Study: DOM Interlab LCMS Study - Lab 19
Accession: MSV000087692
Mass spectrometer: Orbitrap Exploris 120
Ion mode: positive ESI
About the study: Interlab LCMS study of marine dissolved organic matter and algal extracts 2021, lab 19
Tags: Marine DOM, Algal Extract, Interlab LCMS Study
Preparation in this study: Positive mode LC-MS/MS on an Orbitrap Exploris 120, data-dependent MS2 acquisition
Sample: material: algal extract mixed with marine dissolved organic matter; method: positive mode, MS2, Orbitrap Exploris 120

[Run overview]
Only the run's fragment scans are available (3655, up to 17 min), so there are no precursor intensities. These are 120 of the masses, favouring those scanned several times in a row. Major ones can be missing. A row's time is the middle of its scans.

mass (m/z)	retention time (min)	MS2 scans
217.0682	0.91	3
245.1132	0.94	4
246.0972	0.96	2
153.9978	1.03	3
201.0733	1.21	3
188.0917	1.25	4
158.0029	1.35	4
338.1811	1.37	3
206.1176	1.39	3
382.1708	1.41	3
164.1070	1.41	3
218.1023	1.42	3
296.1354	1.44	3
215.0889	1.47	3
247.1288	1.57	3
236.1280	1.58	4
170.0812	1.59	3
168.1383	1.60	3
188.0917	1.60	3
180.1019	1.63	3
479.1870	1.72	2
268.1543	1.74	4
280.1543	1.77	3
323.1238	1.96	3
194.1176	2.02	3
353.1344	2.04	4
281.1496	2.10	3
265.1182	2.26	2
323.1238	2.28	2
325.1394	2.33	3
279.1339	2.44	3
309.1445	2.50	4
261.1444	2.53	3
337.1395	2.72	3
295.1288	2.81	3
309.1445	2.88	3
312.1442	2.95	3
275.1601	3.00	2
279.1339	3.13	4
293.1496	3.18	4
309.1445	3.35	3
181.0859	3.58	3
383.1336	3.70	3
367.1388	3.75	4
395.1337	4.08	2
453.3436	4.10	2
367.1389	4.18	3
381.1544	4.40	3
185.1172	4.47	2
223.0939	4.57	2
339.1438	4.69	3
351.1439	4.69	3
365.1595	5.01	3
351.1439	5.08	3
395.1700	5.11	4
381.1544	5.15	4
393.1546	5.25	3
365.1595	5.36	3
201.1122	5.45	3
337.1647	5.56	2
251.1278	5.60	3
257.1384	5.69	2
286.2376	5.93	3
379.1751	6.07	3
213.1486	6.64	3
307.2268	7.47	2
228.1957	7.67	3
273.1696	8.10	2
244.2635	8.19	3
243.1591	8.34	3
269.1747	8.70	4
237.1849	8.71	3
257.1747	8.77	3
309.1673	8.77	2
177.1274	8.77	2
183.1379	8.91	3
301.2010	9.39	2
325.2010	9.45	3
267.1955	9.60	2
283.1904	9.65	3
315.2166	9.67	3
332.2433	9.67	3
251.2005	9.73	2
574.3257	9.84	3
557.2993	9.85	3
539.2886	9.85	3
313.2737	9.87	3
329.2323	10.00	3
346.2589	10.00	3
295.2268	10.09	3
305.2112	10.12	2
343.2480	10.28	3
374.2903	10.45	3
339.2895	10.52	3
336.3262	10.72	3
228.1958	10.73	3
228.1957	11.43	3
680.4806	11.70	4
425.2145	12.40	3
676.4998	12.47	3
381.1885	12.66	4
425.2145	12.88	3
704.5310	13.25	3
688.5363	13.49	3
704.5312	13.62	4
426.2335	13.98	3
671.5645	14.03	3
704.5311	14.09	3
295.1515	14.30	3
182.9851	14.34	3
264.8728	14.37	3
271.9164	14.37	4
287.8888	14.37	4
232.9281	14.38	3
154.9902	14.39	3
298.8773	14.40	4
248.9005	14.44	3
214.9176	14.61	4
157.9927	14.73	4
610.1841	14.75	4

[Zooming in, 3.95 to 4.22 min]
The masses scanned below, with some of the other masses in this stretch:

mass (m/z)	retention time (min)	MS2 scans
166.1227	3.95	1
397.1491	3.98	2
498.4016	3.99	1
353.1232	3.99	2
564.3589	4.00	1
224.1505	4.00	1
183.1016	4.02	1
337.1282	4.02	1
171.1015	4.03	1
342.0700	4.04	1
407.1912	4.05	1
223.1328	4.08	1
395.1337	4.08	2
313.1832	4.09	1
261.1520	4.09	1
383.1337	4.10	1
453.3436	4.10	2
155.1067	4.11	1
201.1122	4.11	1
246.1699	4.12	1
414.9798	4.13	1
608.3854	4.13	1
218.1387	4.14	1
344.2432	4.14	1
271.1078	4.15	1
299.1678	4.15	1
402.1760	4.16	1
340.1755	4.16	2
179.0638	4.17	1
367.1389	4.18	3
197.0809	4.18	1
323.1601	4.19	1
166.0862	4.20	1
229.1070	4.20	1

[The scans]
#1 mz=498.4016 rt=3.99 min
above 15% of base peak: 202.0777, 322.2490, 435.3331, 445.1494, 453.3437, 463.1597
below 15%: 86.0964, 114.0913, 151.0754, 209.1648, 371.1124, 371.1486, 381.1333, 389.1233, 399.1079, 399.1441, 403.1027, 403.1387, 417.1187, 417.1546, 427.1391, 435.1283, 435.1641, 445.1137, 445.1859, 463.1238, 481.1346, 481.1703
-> Mass differences fit C2H7N to 453.3437. Low-mass fragments fit 151.0754 C9H11O2+, 114.0913 C6H12NO+, 86.0964 C5H12N+. No formula scored well. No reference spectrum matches.

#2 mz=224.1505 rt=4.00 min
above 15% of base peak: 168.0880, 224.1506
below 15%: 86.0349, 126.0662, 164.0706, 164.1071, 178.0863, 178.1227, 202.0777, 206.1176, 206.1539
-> C10H18N5O+; most likely C10H17N5O as [M+H]+. No structure assigned. Estimated probability 0.70.
Ranked candidates for C10H17N5O [M+H]+: CC(C)(C)Nc1nc(NC2CC2)nc(=O)[nH]1 0.27; C=CCOc1nc(N)nc(NC(C)(C)C)n1 (in silico) 0.04; none of these 0.69
Peak assignments: 126.0662: C5H8N3O+; 168.0880: C6H10N5O+; 224.1506: C10H18N5O+ (precursor)

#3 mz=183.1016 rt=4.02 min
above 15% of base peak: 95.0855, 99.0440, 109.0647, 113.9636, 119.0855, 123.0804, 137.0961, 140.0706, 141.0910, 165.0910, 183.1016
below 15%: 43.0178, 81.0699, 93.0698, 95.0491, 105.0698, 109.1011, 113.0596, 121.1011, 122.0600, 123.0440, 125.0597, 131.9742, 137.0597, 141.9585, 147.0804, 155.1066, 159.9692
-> C10H15O3+; most likely C10H14O3 as [M+H]+. No structure assigned. Estimated probability 0.83.
Peak assignments: 43.0178: C2H3O+; 81.0699: C6H9+; 93.0698: C7H9+; 95.0491: C6H7O+; 95.0855: C7H11+; 99.0440: C5H7O2+; 105.0698: C8H9+; 109.0647: C7H9O+; 109.1011: C8H13+; 113.0596: C6H9O2+; 119.0855: C9H11+; 123.0440: C7H7O2+; 125.0597: C7H9O2+; 137.0597: C8H9O2+; 141.0910: C8H13O2+; 147.0804: C10H11O+; 155.1066: C9H15O2+; 165.0910: C10H13O2+; 183.1016: C10H15O3+ (precursor)

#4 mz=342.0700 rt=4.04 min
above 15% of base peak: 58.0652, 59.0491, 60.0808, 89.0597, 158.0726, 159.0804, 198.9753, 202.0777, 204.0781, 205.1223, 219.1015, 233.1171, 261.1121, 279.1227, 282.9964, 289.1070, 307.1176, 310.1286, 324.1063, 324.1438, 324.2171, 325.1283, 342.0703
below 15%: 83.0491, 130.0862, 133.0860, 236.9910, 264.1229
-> Best ion formula, uncertain: C15H21BrNO3+. Estimated probability 0.75.
Peak assignments: 58.0652: C3H8N+; 59.0491: C3H7O+; 60.0808: C3H10N+; 83.0491: C5H7O+; 130.0862: C6H12NO2+; 158.0726: C11H10O+•; 159.0804: C11H11O+; 198.9753: C8H8BrO+; 204.0781: C12H12O3+•; 205.1223: C13H17O2+; 219.1015: C13H15O3+; 233.1171: C14H17O3+; 236.9910: C11H10BrO+; 282.9964: C12H12BrO3+; 342.0703: C15H21BrNO3+ (precursor)

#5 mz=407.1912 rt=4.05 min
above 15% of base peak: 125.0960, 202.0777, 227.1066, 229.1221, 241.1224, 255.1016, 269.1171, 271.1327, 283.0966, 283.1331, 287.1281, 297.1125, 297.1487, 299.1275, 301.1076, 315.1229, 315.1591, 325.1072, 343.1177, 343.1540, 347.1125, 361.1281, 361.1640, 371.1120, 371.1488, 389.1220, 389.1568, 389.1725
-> Low-mass fragments fit 125.0960 C8H13O+. No formula scored well. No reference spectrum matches.

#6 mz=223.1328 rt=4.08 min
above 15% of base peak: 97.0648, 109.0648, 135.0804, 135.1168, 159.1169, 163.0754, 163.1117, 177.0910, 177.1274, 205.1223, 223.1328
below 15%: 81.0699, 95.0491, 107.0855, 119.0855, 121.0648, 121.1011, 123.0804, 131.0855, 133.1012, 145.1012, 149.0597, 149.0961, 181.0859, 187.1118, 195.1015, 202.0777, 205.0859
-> Composition C13H19O3+; not identified further. Estimated probability 1.00.
Peak assignments: 81.0699: C6H9+; 95.0491: C6H7O+; 97.0648: C6H9O+; 107.0855: C8H11+; 109.0648: C7H9O+; 119.0855: C9H11+; 121.0648: C8H9O+; 131.0855: C10H11+; 133.1012: C10H13+; 135.0804: C9H11O+; 135.1168: C10H15+; 145.1012: C11H13+; 149.0597: C9H9O2+; 149.0961: C10H13O+; 159.1169: C12H15+; 163.0754: C10H11O2+; 163.1117: C11H15O+; 177.0910: C11H13O2+; 177.1274: C12H17O+; 181.0859: C10H13O3+; 187.1118: C13H15O+; 195.1015: C11H15O3+; 205.1223: C13H17O2+; 223.1328: C13H19O3+ (precursor)

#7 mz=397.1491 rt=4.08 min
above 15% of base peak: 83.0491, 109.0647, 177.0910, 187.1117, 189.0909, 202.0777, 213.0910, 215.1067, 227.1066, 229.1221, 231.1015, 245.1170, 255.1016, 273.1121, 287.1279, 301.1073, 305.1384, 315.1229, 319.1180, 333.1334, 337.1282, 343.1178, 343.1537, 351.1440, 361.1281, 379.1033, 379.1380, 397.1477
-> C19H25O9+; most likely C19H24O9 as [M+H]+. No structure assigned. Estimated probability 0.92.
Peak assignments: 83.0491: C5H7O+; 109.0647: C7H9O+; 177.0910: C11H13O2+; 187.1117: C13H15O+; 189.0909: C12H13O2+; 213.0910: C14H13O2+; 215.1067: C14H15O2+; 227.1066: C15H15O2+; 229.1221: C15H17O2+; 231.1015: C14H15O3+; 245.1170: C15H17O3+; 255.1016: C16H15O3+; 273.1121: C16H17O4+; 287.1279: C17H19O4+; 301.1073: C17H17O5+; 305.1384: C17H21O5+; 315.1229: C18H19O5+; 319.1180: C17H19O6+; 333.1334: C18H21O6+; 337.1282: C17H21O7+; 343.1178: C19H19O6+; 351.1440: C18H23O7+; 361.1281: C19H21O7+; 379.1380: C19H23O8+; 397.1477: C19H25O9+ (precursor)

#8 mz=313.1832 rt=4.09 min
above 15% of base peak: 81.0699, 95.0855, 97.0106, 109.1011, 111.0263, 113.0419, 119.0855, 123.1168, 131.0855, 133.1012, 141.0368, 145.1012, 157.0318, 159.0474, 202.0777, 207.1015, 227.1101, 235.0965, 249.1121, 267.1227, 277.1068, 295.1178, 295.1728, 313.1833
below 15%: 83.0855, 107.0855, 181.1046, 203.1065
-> Mass differences fit H2O to 295.1728. Low-mass fragments fit 133.1012 C10H13+, 123.1168 C9H15+, 119.0855 C9H11+, 109.1011 C8H13+, 107.0855 C8H11+, 95.0855 C7H11+, 83.0855 C6H11+, 81.0699 C6H9+. No formula scored well. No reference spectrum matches.

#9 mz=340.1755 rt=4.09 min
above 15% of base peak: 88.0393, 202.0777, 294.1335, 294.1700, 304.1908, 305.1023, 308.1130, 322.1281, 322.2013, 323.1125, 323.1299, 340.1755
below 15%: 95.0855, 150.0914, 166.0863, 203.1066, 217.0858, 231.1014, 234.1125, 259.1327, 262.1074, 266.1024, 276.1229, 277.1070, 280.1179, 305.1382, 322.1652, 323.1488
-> Composition C17H26NO6+; not identified further. This scan alone may not settle the call.

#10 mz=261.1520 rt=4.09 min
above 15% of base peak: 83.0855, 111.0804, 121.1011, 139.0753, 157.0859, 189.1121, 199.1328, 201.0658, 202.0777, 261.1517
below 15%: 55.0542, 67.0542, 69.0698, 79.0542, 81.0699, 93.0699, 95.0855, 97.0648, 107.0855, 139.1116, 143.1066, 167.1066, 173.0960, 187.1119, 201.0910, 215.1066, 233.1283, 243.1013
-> Low-mass fragments fit 157.0859 C8H13O3+, 143.1066 C8H15O2+, 139.1116 C9H15O+, 111.0804 C7H11O+, 97.0648 C6H9O+, 95.0855 C7H11+, 83.0855 C6H11+, 81.0699 C6H9+, 69.0698 C5H9+, 67.0542 C5H7+, 55.0542 C4H7+. No formula scored well. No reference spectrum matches.

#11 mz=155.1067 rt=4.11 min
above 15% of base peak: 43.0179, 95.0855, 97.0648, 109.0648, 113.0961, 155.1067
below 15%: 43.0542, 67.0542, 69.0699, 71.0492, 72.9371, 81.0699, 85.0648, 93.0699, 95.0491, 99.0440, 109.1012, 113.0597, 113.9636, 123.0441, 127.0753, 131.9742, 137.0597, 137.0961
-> Composition C9H15O2+; not identified further. Estimated probability 1.00.
Peak assignments: 43.0179: C2H3O+; 67.0542: C5H7+; 71.0492: C4H7O+; 95.0491: C6H7O+; 95.0855: C7H11+; 97.0648: C6H9O+; 109.0648: C7H9O+; 109.1012: C8H13+; 113.0961: C7H13O+; 155.1067: C9H15O2+ (precursor)

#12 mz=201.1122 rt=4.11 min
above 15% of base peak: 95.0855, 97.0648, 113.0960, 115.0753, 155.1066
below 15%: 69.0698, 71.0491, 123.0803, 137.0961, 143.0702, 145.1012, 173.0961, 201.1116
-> Composition C10H17O4+; not identified further. Estimated probability 0.99.
Peak assignments: 71.0491: C4H7O+; 95.0855: C7H11+; 97.0648: C6H9O+; 113.0960: C7H13O+; 115.0753: C6H11O2+; 143.0702: C7H11O3+; 155.1066: C9H15O2+; 201.1116: C10H17O4+ (precursor)

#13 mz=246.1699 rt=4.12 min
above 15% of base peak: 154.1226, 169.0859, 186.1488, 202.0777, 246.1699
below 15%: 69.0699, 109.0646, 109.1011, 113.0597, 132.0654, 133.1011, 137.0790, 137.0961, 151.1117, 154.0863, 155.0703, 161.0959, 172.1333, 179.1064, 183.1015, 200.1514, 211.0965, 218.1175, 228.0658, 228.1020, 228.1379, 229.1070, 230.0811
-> Composition C12H24NO4+; not identified further. Estimated probability 1.00. Likely class: Carboxylic acids and derivatives.
Peak assignments: 109.1011: C8H13+; 132.0654: C5H10NO3+; 133.1011: C10H13+; 154.1226: C9H16NO+; 169.0859: C9H13O3+; 183.1015: C10H15O3+; 186.1488: C10H20NO2+; 246.1699: C12H24NO4+ (precursor)

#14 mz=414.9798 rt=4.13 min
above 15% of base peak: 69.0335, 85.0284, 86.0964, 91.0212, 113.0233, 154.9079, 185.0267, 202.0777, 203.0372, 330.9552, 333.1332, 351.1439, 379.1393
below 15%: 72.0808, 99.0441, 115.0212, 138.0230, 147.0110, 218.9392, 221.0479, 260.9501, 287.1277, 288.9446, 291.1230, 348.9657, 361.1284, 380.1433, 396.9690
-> Mass differences fit H2O to 396.9690. Low-mass fragments fit 113.0233 C5H5O3+, 99.0441 C5H7O2+, 86.0964 C5H12N+, 85.0284 C4H5O2+, 72.0808 C4H10N+, 69.0335 C4H5O+. Possible markers: 86.0964 (leucine or isoleucine immonium). No formula scored well. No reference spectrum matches.

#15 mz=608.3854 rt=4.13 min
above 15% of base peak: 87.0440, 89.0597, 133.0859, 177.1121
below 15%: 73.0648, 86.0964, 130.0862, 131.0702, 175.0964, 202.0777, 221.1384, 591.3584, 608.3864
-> Tentative: HO-PEG13-OH (C26H54O14, [M+NH4]+), OCCOCCOCCOCCOCCOCCOCCOCCOCCOCCOCCOCCOCCO, or a close isomer.
Peak assignments: 73.0648: C4H9O+; 87.0440: C4H7O2+; 89.0597: C4H9O2+; 133.0859: C6H13O3+; 177.1121: C8H17O4+; 221.1384: C10H21O5+; 608.3864: C26H58NO14+ (precursor)

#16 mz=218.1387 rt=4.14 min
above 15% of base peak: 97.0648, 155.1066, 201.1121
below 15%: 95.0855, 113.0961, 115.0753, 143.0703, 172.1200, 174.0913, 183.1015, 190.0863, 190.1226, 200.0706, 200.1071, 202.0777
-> Composition C10H20NO4+; not identified further. Estimated probability 1.00.
Peak assignments: 95.0855: C7H11+; 97.0648: C6H9O+; 113.0961: C7H13O+; 115.0753: C6H11O2+; 143.0703: C7H11O3+; 155.1066: C9H15O2+; 201.1121: C10H17O4+

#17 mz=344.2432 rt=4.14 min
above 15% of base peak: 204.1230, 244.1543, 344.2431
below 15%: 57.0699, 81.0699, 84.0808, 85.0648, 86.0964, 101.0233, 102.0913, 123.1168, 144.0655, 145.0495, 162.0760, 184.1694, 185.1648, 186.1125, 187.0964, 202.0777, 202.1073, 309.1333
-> C18H34NO5+; most likely C18H33NO5 as [M+H]+. No structure assigned. Estimated probability 0.97.
Ranked candidates for C18H33NO5 [M+H]+: CC(C)OC(=O)CCC(=O)OCCN1C(C)(C)CC(O)CC1(C)C (in silico) 0.08; COC(C)C(=O)CCC(=O)OCCN1C(C)(C)CC(O)CC1(C)C 0.06; CCCOC(=O)CCC(=O)OCCN1C(C)(C)CC(O)CC1(C)C (in silico) 0.04; none of these 0.82
Peak assignments: 84.0808: C5H10N+; 85.0648: C5H9O+; 101.0233: C4H5O3+; 102.0913: C5H12NO+; 123.1168: C9H15+; 145.0495: C6H9O4+; 184.1694: C11H22NO+; 187.0964: C9H15O4+; 202.1073: C9H16NO4+; 204.1230: C9H18NO4+; 244.1543: C12H22NO4+; 344.2431: C18H34NO5+ (precursor)

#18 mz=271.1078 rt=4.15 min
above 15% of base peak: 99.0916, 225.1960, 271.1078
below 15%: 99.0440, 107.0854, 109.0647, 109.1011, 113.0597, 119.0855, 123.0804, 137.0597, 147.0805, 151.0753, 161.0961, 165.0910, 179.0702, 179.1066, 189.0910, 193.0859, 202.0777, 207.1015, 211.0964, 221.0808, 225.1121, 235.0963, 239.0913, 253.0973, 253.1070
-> Mass differences fit H2O to 253.0973. Low-mass fragments fit 165.0910 C10H13O2+, 151.0753 C9H11O2+, 137.0597 C8H9O2+, 119.0855 C9H11+, 113.0597 C6H9O2+, 109.1011 C8H13+, 109.0647 C7H9O+, 107.0854 C8H11+, 99.0916 C5H11N2+, 99.0440 C5H7O2+. No formula scored well. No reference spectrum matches.

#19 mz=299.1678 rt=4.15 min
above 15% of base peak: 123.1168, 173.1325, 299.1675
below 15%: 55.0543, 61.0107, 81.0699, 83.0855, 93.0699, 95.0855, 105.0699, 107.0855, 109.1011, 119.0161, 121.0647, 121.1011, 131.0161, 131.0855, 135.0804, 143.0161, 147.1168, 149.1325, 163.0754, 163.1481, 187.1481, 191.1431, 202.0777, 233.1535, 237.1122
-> Tentative formulas, best first: C16H27O3S+ 0.73. Under C16H27O3S+: assigned product ions: 233.1535 C15H21O2+, 191.1431 C13H19O+, 187.1481 C14H19+, 173.1325 C13H17+, 163.1481 C12H19+, 163.0754 C10H11O2+, 149.1325 C11H17+, 147.1168 C11H15+, 143.0161 C6H7O2S+, 135.0804 C9H11O+, 131.0855 C10H11+, 131.0161 C5H7O2S+, 123.1168 C9H15+, 121.0647 C8H9O+, 119.0161 C4H7O2S+, 109.1011 C8H13+, 107.0855 C8H11+, 105.0699 C8H9+, 95.0855 C7H11+, 93.0699 C7H9+, 83.0855 C6H11+, 81.0699 C6H9+, 61.0107 C2H5S+, 55.0543 C4H7+. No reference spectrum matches.

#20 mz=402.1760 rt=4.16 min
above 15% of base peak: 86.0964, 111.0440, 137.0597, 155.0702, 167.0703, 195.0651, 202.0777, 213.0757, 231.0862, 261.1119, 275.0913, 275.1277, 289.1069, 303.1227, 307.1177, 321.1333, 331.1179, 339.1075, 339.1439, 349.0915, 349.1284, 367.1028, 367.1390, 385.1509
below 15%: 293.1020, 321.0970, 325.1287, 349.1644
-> Composition C18H28NO9+; not identified further. Estimated probability 1.00.
Peak assignments: 111.0440: C6H7O2+; 137.0597: C8H9O2+; 155.0702: C8H11O3+; 167.0703: C9H11O3+; 195.0651: C10H11O4+; 213.0757: C10H13O5+; 231.0862: C10H15O6+; 261.1119: C15H17O4+; 275.0913: C15H15O5+; 275.1277: C16H19O4+; 289.1069: C16H17O5+; 293.1020: C15H17O6+; 303.1227: C17H19O5+; 307.1177: C16H19O6+; 321.0970: C16H17O7+; 321.1333: C17H21O6+; 325.1287: C16H21O7+; 331.1179: C18H19O6+; 339.1075: C16H19O8+; 339.1439: C17H23O7+; 349.1284: C18H21O7+; 367.1390: C18H23O8+

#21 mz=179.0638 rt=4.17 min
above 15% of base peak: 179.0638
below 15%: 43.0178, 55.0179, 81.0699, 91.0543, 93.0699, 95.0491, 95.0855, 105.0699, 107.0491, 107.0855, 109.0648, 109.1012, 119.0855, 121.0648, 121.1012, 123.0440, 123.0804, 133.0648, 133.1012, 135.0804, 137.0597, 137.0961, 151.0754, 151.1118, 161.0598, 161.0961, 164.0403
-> Best ion formula, uncertain: C9H11N2S+. This spectrum alone may not be enough to confirm it.

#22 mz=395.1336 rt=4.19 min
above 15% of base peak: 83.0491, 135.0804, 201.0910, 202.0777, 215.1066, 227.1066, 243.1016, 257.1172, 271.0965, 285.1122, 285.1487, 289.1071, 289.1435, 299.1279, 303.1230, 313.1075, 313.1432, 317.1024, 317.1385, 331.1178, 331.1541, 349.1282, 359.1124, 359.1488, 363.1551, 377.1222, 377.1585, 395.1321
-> Composition C19H23O9+; not identified further. Estimated probability 0.99.
Peak assignments: 83.0491: C5H7O+; 135.0804: C9H11O+; 201.0910: C13H13O2+; 215.1066: C14H15O2+; 227.1066: C15H15O2+; 243.1016: C15H15O3+; 257.1172: C16H17O3+; 271.0965: C16H15O4+; 285.1122: C17H17O4+; 289.1071: C16H17O5+; 289.1435: C17H21O4+; 299.1279: C18H19O4+; 303.1230: C17H19O5+; 313.1075: C18H17O5+; 317.1024: C17H17O6+; 317.1385: C18H21O5+; 331.1178: C18H19O6+; 349.1282: C18H21O7+; 359.1124: C19H19O7+; 377.1222: C19H21O8+; 395.1321: C19H23O9+ (precursor)

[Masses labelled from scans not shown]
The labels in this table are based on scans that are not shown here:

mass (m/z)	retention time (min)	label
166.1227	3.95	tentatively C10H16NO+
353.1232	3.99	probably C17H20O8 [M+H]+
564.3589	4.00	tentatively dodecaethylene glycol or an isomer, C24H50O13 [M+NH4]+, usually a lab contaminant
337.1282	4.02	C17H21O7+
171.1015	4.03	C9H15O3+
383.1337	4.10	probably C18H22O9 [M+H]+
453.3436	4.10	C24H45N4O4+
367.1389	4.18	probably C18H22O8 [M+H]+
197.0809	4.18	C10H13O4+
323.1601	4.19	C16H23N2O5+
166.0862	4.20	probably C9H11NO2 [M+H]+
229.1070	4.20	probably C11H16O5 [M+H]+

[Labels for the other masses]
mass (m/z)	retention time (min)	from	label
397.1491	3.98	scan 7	probably C19H24O9 [M+H]+
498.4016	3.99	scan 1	unknown
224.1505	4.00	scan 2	probably C10H17N5O [M+H]+
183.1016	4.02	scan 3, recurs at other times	probably C10H14O3 [M+H]+ (perhaps background, or a peak's tail)
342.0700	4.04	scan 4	tentatively C15H21BrNO3+
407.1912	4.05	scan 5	unknown
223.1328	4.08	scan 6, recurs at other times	C13H19O3+ (perhaps background, or a peak's tail)
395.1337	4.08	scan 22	C19H23O9+
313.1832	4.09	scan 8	unknown
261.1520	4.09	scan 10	unknown
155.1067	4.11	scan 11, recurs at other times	C9H15O2+ (perhaps background, or a peak's tail)
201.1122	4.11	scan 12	C10H17O4+
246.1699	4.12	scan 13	C12H24NO4+
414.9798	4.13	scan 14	unknown
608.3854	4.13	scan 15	tentatively HO-PEG13-OH or an isomer, C26H54O14 [M+NH4]+, usually a lab contaminant
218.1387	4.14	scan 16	C10H20NO4+
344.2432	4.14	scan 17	probably C18H33NO5 [M+H]+
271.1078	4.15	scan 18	unknown
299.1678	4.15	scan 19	unknown
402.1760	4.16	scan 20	C18H28NO9+
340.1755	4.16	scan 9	probably C17H26NO6+
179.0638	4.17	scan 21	tentatively C9H11N2S+